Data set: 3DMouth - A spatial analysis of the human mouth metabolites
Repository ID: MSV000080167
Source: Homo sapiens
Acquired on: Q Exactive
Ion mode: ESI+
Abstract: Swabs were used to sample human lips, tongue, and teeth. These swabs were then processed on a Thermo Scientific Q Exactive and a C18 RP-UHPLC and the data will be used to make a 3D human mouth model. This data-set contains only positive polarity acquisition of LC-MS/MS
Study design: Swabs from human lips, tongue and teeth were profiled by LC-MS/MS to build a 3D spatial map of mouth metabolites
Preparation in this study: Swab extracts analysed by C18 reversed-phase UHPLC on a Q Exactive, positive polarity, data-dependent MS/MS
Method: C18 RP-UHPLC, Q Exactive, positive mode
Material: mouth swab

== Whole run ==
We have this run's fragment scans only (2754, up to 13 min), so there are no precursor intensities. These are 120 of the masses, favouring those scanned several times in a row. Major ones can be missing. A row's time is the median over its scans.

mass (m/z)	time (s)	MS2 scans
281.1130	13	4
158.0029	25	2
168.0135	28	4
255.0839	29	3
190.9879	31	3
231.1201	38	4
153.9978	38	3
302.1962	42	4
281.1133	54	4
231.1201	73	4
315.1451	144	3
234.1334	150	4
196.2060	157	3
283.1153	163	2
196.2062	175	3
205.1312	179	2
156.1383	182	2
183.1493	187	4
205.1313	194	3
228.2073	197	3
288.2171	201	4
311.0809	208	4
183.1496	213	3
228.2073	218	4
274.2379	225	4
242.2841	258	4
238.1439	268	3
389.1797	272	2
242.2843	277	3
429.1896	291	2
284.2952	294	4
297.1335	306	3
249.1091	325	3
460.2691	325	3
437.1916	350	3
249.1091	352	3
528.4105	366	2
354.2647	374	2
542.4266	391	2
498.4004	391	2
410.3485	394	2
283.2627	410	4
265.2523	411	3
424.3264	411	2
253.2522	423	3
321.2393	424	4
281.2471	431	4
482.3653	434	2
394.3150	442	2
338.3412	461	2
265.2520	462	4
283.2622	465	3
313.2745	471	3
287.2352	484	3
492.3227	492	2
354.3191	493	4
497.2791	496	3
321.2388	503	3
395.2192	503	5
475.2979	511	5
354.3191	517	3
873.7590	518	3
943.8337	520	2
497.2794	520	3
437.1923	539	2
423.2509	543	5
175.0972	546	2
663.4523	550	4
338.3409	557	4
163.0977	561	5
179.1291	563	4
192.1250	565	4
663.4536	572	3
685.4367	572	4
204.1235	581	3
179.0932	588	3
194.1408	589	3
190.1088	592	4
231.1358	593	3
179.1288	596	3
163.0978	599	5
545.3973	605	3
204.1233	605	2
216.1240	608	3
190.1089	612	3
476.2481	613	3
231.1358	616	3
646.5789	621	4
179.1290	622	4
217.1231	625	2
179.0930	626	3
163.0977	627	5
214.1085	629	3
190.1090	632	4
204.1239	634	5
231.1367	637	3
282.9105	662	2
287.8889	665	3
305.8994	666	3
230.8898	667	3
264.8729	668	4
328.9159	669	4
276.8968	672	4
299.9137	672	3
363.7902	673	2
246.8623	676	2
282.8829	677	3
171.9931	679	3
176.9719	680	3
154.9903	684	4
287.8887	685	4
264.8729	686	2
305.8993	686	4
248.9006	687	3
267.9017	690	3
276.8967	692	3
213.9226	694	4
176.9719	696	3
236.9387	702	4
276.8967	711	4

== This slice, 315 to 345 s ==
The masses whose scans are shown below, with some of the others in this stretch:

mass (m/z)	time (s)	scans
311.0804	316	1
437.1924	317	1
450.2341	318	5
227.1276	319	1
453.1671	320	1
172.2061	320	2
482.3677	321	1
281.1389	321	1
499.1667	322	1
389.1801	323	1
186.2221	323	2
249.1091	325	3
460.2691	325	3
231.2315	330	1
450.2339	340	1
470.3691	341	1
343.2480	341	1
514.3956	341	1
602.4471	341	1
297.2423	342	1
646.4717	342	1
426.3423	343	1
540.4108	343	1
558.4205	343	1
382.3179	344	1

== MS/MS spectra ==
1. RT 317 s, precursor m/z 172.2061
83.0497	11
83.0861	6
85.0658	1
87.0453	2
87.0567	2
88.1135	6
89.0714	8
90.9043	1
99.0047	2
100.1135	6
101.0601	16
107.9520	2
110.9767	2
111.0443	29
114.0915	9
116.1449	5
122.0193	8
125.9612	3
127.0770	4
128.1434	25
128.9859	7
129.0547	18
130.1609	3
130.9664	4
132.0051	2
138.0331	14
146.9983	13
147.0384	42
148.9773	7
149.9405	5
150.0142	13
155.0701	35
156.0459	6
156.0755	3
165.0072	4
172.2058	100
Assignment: Best ion formula, uncertain: C11H26N+. The call may need more than this one scan. Much of the strong signal is not assigned to this ion.

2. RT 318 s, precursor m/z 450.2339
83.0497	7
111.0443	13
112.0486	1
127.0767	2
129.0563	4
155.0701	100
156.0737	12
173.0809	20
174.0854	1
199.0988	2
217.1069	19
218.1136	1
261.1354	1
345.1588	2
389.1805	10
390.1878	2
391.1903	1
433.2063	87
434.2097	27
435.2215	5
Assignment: Likely 1,4,7,14,17,20-hexaoxacyclohexacosane-8,13,21,26-tetrone, O=C1CCCCC(=O)OCCOCCOC(=O)CCCCC(=O)OCCOCCO1 (C20H32O10, [M+NH4]+). Likely class: Carboxylic acids and derivatives.
Peaks: m/z 433.2063 C20H33O10+ loss of NH3; m/z 389.1805 C18H29O9+ loss of C2H7NO; m/z 217.1069 C10H17O5+; m/z 173.0809 C8H13O4+; m/z 155.0701 C8H11O3+; m/z 129.0563 C6H9O3+; m/z 111.0443 C6H7O2+; m/z 83.0497 C5H7O+
Candidates for C20H32O10 [M+NH4]+, with the chance of each: 1,4,7,14,17,20-hexaoxacyclohexacosane-8,13,21,26-tetrone, O=C1CCCCC(=O)OCCOCCOC(=O)CCCCC(=O)OCCOCCO1 (0.74); other (0.26)

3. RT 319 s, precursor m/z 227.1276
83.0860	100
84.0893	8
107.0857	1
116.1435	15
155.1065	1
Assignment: Best ion formula, uncertain: C12H19O4+. May be an in-source fragment.
Peaks: m/z 83.0860 C6H11+

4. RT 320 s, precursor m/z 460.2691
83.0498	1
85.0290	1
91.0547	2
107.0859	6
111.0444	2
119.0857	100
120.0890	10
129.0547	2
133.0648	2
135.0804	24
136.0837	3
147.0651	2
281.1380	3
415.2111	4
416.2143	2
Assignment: Best ion formula, uncertain: C26H38NO6+. This scan alone may not settle the call.
Peaks: m/z 415.2111 C24H31O6+ loss of C2H7N; m/z 135.0804 C9H11O+; m/z 119.0857 C9H11+; m/z 107.0859 C8H11+

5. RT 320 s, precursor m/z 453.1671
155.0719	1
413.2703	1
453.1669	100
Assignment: Best ion formula, uncertain: C24H30KO6+. Another ion of the same compound would help confirm this.

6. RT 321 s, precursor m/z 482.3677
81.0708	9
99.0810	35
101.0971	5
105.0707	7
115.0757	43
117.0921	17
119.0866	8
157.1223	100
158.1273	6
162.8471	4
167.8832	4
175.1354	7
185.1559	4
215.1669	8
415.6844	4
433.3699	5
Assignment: Likely formula C24H48O8 ([M+NH4]+, ion C24H52NO8+). Likely class: Organooxygen compounds.
Peaks: m/z 215.1669 C12H23O3+; m/z 185.1559 C11H21O2+; m/z 175.1354 C9H19O3+; m/z 157.1223 C9H17O2+; m/z 119.0866 C9H11+; m/z 117.0921 C6H13O2+; m/z 115.0757 C6H11O2+; m/z 105.0707 C8H9+; m/z 101.0971 C6H13O+; m/z 99.0810 C6H11O+; m/z 81.0708 C6H9+
Candidates for C24H48O8 [M+NH4]+, with the chance of each: C=CCOCC(C)OCC(C)OCC(C)OCC(C)OCC(C)OCC(C)OCC(C)O (in silico) (0.18); C=CCOC(C)COC(C)COC(C)COC(C)COC(C)COC(C)COC(C)CO (in silico) (0.03); other (0.79)

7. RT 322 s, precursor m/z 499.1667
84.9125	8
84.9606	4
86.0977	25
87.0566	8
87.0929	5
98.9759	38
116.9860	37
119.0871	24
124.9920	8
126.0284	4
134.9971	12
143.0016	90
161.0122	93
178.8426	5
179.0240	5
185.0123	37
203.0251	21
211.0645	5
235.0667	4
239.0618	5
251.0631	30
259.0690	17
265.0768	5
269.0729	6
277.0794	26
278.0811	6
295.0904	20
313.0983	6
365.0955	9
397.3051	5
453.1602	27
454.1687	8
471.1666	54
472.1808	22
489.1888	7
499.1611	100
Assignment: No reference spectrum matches. No confident formula. Neutral losses: CH2O2 to 453.1602. Fragments with one fitting formula: 87.0929 C4H11N2+, 87.0566 C3H7N2O+, 86.0977 C5H12N+. Possible markers: 86.0977 (leucine or isoleucine immonium).

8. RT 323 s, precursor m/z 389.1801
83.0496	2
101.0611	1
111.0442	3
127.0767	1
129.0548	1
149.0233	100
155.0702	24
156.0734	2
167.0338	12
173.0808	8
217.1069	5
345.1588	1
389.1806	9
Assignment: Tentatively 1,4,7,14,17-pentaoxacyclotricosane-8,13,18,23-tetrone, O=C1CCCCC(=O)OCCOC(=O)CCCCC(=O)OCCOCCO1 (C18H28O9, [M+H]+).
Peaks: m/z 389.1806 C18H29O9+ precursor; m/z 217.1069 C10H17O5+; m/z 173.0808 C8H13O4+; m/z 167.0338 C8H7O4+; m/z 155.0702 C8H11O3+; m/z 149.0233 C8H5O3+
Candidates for C18H28O9 [M+H]+, with the chance of each: 1,4,7,14,17-pentaoxacyclotricosane-8,13,18,23-tetrone, O=C1CCCCC(=O)OCCOC(=O)CCCCC(=O)OCCOCCO1 (0.61); other (0.39)

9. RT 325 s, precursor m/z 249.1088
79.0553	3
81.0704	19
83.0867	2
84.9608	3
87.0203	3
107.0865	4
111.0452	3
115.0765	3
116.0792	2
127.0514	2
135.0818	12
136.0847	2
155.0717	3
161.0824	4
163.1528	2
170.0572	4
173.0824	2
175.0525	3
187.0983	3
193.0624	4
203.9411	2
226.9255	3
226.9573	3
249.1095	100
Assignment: Best ion formula, uncertain: C12H18NaO4+. This scan alone may not settle the call.
Peaks: m/z 249.1095 C12H18NaO4+ precursor; m/z 187.0983 C9H15O4+ loss of C3H3Na; m/z 173.0824 C8H13O4+ loss of C4H5Na; m/z 161.0824 C7H13O4+ loss of C5H5Na; m/z 155.0717 C8H11O3+ loss of C4H7NaO; m/z 135.0818 C9H11O+; m/z 115.0765 C6H11O2+; m/z 111.0452 C6H7O2+; m/z 107.0865 C8H11+; m/z 83.0867 C6H11+; m/z 81.0704 C6H9+; m/z 79.0553 C6H7+
Candidates for C12H18O4 [M+Na]+, with the chance of each: CCCCOC(=O)C1=CC(=O)CC(C)(C)O1 (0.13); other (0.87)

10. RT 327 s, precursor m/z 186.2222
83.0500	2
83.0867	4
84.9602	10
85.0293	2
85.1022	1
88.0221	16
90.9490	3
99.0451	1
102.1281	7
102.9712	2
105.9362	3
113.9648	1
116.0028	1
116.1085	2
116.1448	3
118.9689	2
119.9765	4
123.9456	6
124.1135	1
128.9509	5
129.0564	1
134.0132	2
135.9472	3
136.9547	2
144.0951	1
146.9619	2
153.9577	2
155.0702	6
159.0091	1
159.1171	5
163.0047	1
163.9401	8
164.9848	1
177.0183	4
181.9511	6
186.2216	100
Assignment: Ion formula C12H28N+; adduct and structure open. May be an in-source fragment.

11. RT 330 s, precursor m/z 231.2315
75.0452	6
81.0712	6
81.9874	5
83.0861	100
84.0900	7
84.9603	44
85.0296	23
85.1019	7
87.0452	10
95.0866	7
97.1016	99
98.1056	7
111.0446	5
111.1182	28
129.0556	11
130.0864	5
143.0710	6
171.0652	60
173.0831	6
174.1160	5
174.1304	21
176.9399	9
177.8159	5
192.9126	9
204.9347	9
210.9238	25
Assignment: Likely formula C14H30O2 ([M+H]+, ion C14H31O2+). This scan alone may not settle the call.
Peaks: m/z 111.1182 C8H15+; m/z 97.1016 C7H13+; m/z 95.0866 C7H11+; m/z 85.1019 C6H13+; m/z 83.0861 C6H11+; m/z 81.0712 C6H9+; m/z 75.0452 C3H7O2+

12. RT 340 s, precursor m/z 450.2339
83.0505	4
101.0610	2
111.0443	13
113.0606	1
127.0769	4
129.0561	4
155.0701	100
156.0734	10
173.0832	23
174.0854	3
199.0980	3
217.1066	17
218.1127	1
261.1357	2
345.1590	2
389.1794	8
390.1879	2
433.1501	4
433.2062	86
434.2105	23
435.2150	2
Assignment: Likely 1,4,7,14,17,20-hexaoxacyclohexacosane-8,13,21,26-tetrone, O=C1CCCCC(=O)OCCOCCOC(=O)CCCCC(=O)OCCOCCO1 (C20H32O10, [M+NH4]+). Likely class: Carboxylic acids and derivatives.
Peaks: m/z 433.2062 C20H33O10+ loss of NH3; m/z 389.1794 C18H29O9+ loss of C2H7NO; m/z 217.1066 C10H17O5+; m/z 173.0832 C8H13O4+; m/z 155.0701 C8H11O3+; m/z 127.0769 C7H11O2+; m/z 111.0443 C6H7O2+
Candidates for C20H32O10 [M+NH4]+, with the chance of each: 1,4,7,14,17,20-hexaoxacyclohexacosane-8,13,21,26-tetrone, O=C1CCCCC(=O)OCCOCCOC(=O)CCCCC(=O)OCCOCCO1 (0.74); other (0.26)

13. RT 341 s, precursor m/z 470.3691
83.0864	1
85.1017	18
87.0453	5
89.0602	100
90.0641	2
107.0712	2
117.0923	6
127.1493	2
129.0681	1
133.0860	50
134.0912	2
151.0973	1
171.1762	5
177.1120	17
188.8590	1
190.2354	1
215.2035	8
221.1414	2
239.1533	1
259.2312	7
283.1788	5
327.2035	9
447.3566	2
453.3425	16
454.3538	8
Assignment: Tentatively CCCCCCCCCOCCOCCOCCOCCOCCOCCOCCO (C23H48O8, [M+NH4]+). Likely class: Organooxygen compounds.
Peaks: m/z 453.3425 C23H49O8+ loss of NH3; m/z 327.2035 C14H31O8+; m/z 283.1788 C12H27O7+; m/z 215.2035 C13H27O2+; m/z 177.1120 C8H17O4+; m/z 171.1762 C11H23O+; m/z 133.0860 C6H13O3+; m/z 117.0923 C6H13O2+; m/z 89.0602 C4H9O2+; m/z 87.0453 C4H7O2+; m/z 85.1017 C6H13+
Candidates for C23H48O8 [M+NH4]+, with the chance of each: CCCCCCCCCOCCOCCOCCOCCOCCOCCOCCO (0.62); other (0.38)

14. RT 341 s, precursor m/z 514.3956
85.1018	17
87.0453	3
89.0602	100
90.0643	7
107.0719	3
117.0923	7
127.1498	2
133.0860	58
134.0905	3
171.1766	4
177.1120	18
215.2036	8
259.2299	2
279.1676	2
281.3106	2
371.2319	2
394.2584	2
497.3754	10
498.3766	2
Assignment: Tentatively CCCCCCCCCOCCOCCOCCOCCOCCOCCOCCOCCO (C25H52O9, [M+NH4]+). Likely class: Organooxygen compounds.
Peaks: m/z 497.3754 C25H53O9+ loss of NH3; m/z 215.2036 C13H27O2+; m/z 177.1120 C8H17O4+; m/z 133.0860 C6H13O3+; m/z 117.0923 C6H13O2+; m/z 89.0602 C4H9O2+; m/z 85.1018 C6H13+
Candidates for C25H52O9 [M+NH4]+, with the chance of each: CCCCCCCCCOCCOCCOCCOCCOCCOCCOCCOCCO (0.64); other (0.36)

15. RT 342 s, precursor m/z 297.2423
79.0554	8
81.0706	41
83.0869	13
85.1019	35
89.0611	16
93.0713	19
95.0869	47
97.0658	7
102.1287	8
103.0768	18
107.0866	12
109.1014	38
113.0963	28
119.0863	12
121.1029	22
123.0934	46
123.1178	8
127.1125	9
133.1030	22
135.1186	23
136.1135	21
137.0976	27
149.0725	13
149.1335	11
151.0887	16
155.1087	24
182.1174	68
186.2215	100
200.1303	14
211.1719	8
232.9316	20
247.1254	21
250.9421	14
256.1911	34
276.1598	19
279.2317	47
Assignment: Ion formula C18H33O3+; adduct and structure open.
Peaks: m/z 279.2317 C18H31O2+ loss of H2O; m/z 211.1719 C13H23O2+ loss of C5H10O; m/z 155.1087 C9H15O2+; m/z 149.1335 C11H17+; m/z 137.0976 C9H13O+; m/z 135.1186 C10H15+; m/z 133.1030 C10H13+; m/z 127.1125 C8H15O+; m/z 123.1178 C9H15+; m/z 121.1029 C9H13+; m/z 119.0863 C9H11+; m/z 113.0963 C7H13O+; m/z 109.1014 C8H13+; m/z 107.0866 C8H11+; m/z 103.0768 C5H11O2+; m/z 97.0658 C6H9O+; m/z 95.0869 C7H11+; m/z 93.0713 C7H9+; m/z 85.1019 C6H13+; m/z 83.0869 C6H11+; m/z 81.0706 C6H9+; m/z 79.0554 C6H7+

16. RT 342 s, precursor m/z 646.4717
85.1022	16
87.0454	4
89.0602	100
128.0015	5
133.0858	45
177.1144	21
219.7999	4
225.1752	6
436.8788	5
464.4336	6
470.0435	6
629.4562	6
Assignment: Tentatively CCCCCCCCCOCCOCCOCCOCCOCCOCCOCCOCCOCCOCCOCCO (C31H64O12, [M+NH4]+). Likely class: Organooxygen compounds.
Peaks: m/z 177.1144 C8H17O4+; m/z 133.0858 C6H13O3+; m/z 89.0602 C4H9O2+; m/z 87.0454 C4H7O2+; m/z 85.1022 C6H13+
Candidates for C31H64O12 [M+NH4]+, with the chance of each: CCCCCCCCCOCCOCCOCCOCCOCCOCCOCCOCCOCCOCCOCCO (0.66); other (0.34)

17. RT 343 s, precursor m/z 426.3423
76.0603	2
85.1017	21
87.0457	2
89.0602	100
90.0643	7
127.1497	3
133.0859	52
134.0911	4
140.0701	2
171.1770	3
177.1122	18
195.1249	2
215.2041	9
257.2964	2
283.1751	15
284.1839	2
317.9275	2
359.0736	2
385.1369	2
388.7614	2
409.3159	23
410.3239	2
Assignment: Tentatively CCCCCCCCCOCCOCCOCCOCCOCCOCCO (C21H44O7, [M+NH4]+). Likely class: Organooxygen compounds.
Peaks: m/z 409.3159 C21H45O7+ loss of NH3; m/z 283.1751 C12H27O7+; m/z 177.1122 C8H17O4+; m/z 133.0859 C6H13O3+; m/z 89.0602 C4H9O2+; m/z 85.1017 C6H13+
Candidates for C21H44O7 [M+NH4]+, with the chance of each: CCCCCCCCCOCCOCCOCCOCCOCCOCCO (0.65); other (0.35)

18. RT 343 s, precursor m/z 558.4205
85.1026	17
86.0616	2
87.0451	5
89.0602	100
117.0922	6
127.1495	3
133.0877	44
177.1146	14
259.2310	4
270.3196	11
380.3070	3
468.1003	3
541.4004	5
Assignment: Tentatively CCCCCCCCCOCCOCCOCCOCCOCCOCCOCCOCCOCCO (C27H56O10, [M+NH4]+). Likely class: Organooxygen compounds.
Peaks: m/z 541.4004 C27H57O10+ loss of NH3; m/z 177.1146 C8H17O4+; m/z 133.0877 C6H13O3+; m/z 117.0922 C6H13O2+; m/z 89.0602 C4H9O2+; m/z 87.0451 C4H7O2+; m/z 85.1026 C6H13+
Candidates for C27H56O10 [M+NH4]+, with the chance of each: CCCCCCCCCOCCOCCOCCOCCOCCOCCOCCOCCOCCO (0.69); other (0.31)

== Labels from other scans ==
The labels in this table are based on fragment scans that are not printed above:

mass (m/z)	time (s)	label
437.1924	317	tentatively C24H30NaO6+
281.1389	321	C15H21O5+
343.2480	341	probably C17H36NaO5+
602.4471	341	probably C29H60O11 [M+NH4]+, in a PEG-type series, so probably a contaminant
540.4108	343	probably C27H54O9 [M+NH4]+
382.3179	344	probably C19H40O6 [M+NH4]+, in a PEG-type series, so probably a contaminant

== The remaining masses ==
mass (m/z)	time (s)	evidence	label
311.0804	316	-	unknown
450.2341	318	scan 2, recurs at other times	likely 1,4,7,14,17,20-hexaoxacyclohexacosane-8,13,21,26-tetrone, C20H32O10 [M+NH4]+, usually a lab contaminant (perhaps background, or a peak's tail)
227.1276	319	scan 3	tentatively C12H19O4+
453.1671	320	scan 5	tentatively C24H30KO6+
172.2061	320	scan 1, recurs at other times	tentatively C11H26N+ (the spectrum may be mixed) (perhaps background, or a peak's tail)
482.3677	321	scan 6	probably C24H48O8 [M+NH4]+
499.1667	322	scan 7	unknown
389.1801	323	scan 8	tentatively 1,4,7,14,17-pentaoxacyclotricosane-8,13,18,23-tetrone, C18H28O9 [M+H]+, usually a lab contaminant
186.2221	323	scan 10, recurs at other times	probably C12H28N+ (perhaps background, or a peak's tail)
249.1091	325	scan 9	tentatively C12H18NaO4+
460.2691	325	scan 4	tentatively C26H38NO6+
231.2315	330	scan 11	probably C14H30O2 [M+H]+
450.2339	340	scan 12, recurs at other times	likely 1,4,7,14,17,20-hexaoxacyclohexacosane-8,13,21,26-tetrone, C20H32O10 [M+NH4]+, usually a lab contaminant (perhaps background, or a peak's tail)
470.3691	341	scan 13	tentatively CCCCCCCCCOCCOCCOCCOCCOCCOCCOCCO, C23H48O8 [M+NH4]+, usually a lab contaminant
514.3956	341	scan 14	tentatively CCCCCCCCCOCCOCCOCCOCCOCCOCCOCCOCCO, C25H52O9 [M+NH4]+, usually a lab contaminant
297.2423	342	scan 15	C18H33O3+
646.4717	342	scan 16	tentatively CCCCCCCCCOCCOCCOCCOCCOCCOCCOCCOCCOCCOCCOCCO, C31H64O12 [M+NH4]+, usually a lab contaminant
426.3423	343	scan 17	tentatively CCCCCCCCCOCCOCCOCCOCCOCCOCCO, C21H44O7 [M+NH4]+, usually a lab contaminant
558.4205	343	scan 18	tentatively CCCCCCCCCOCCOCCOCCOCCOCCOCCOCCOCCOCCO, C27H56O10 [M+NH4]+, usually a lab contaminant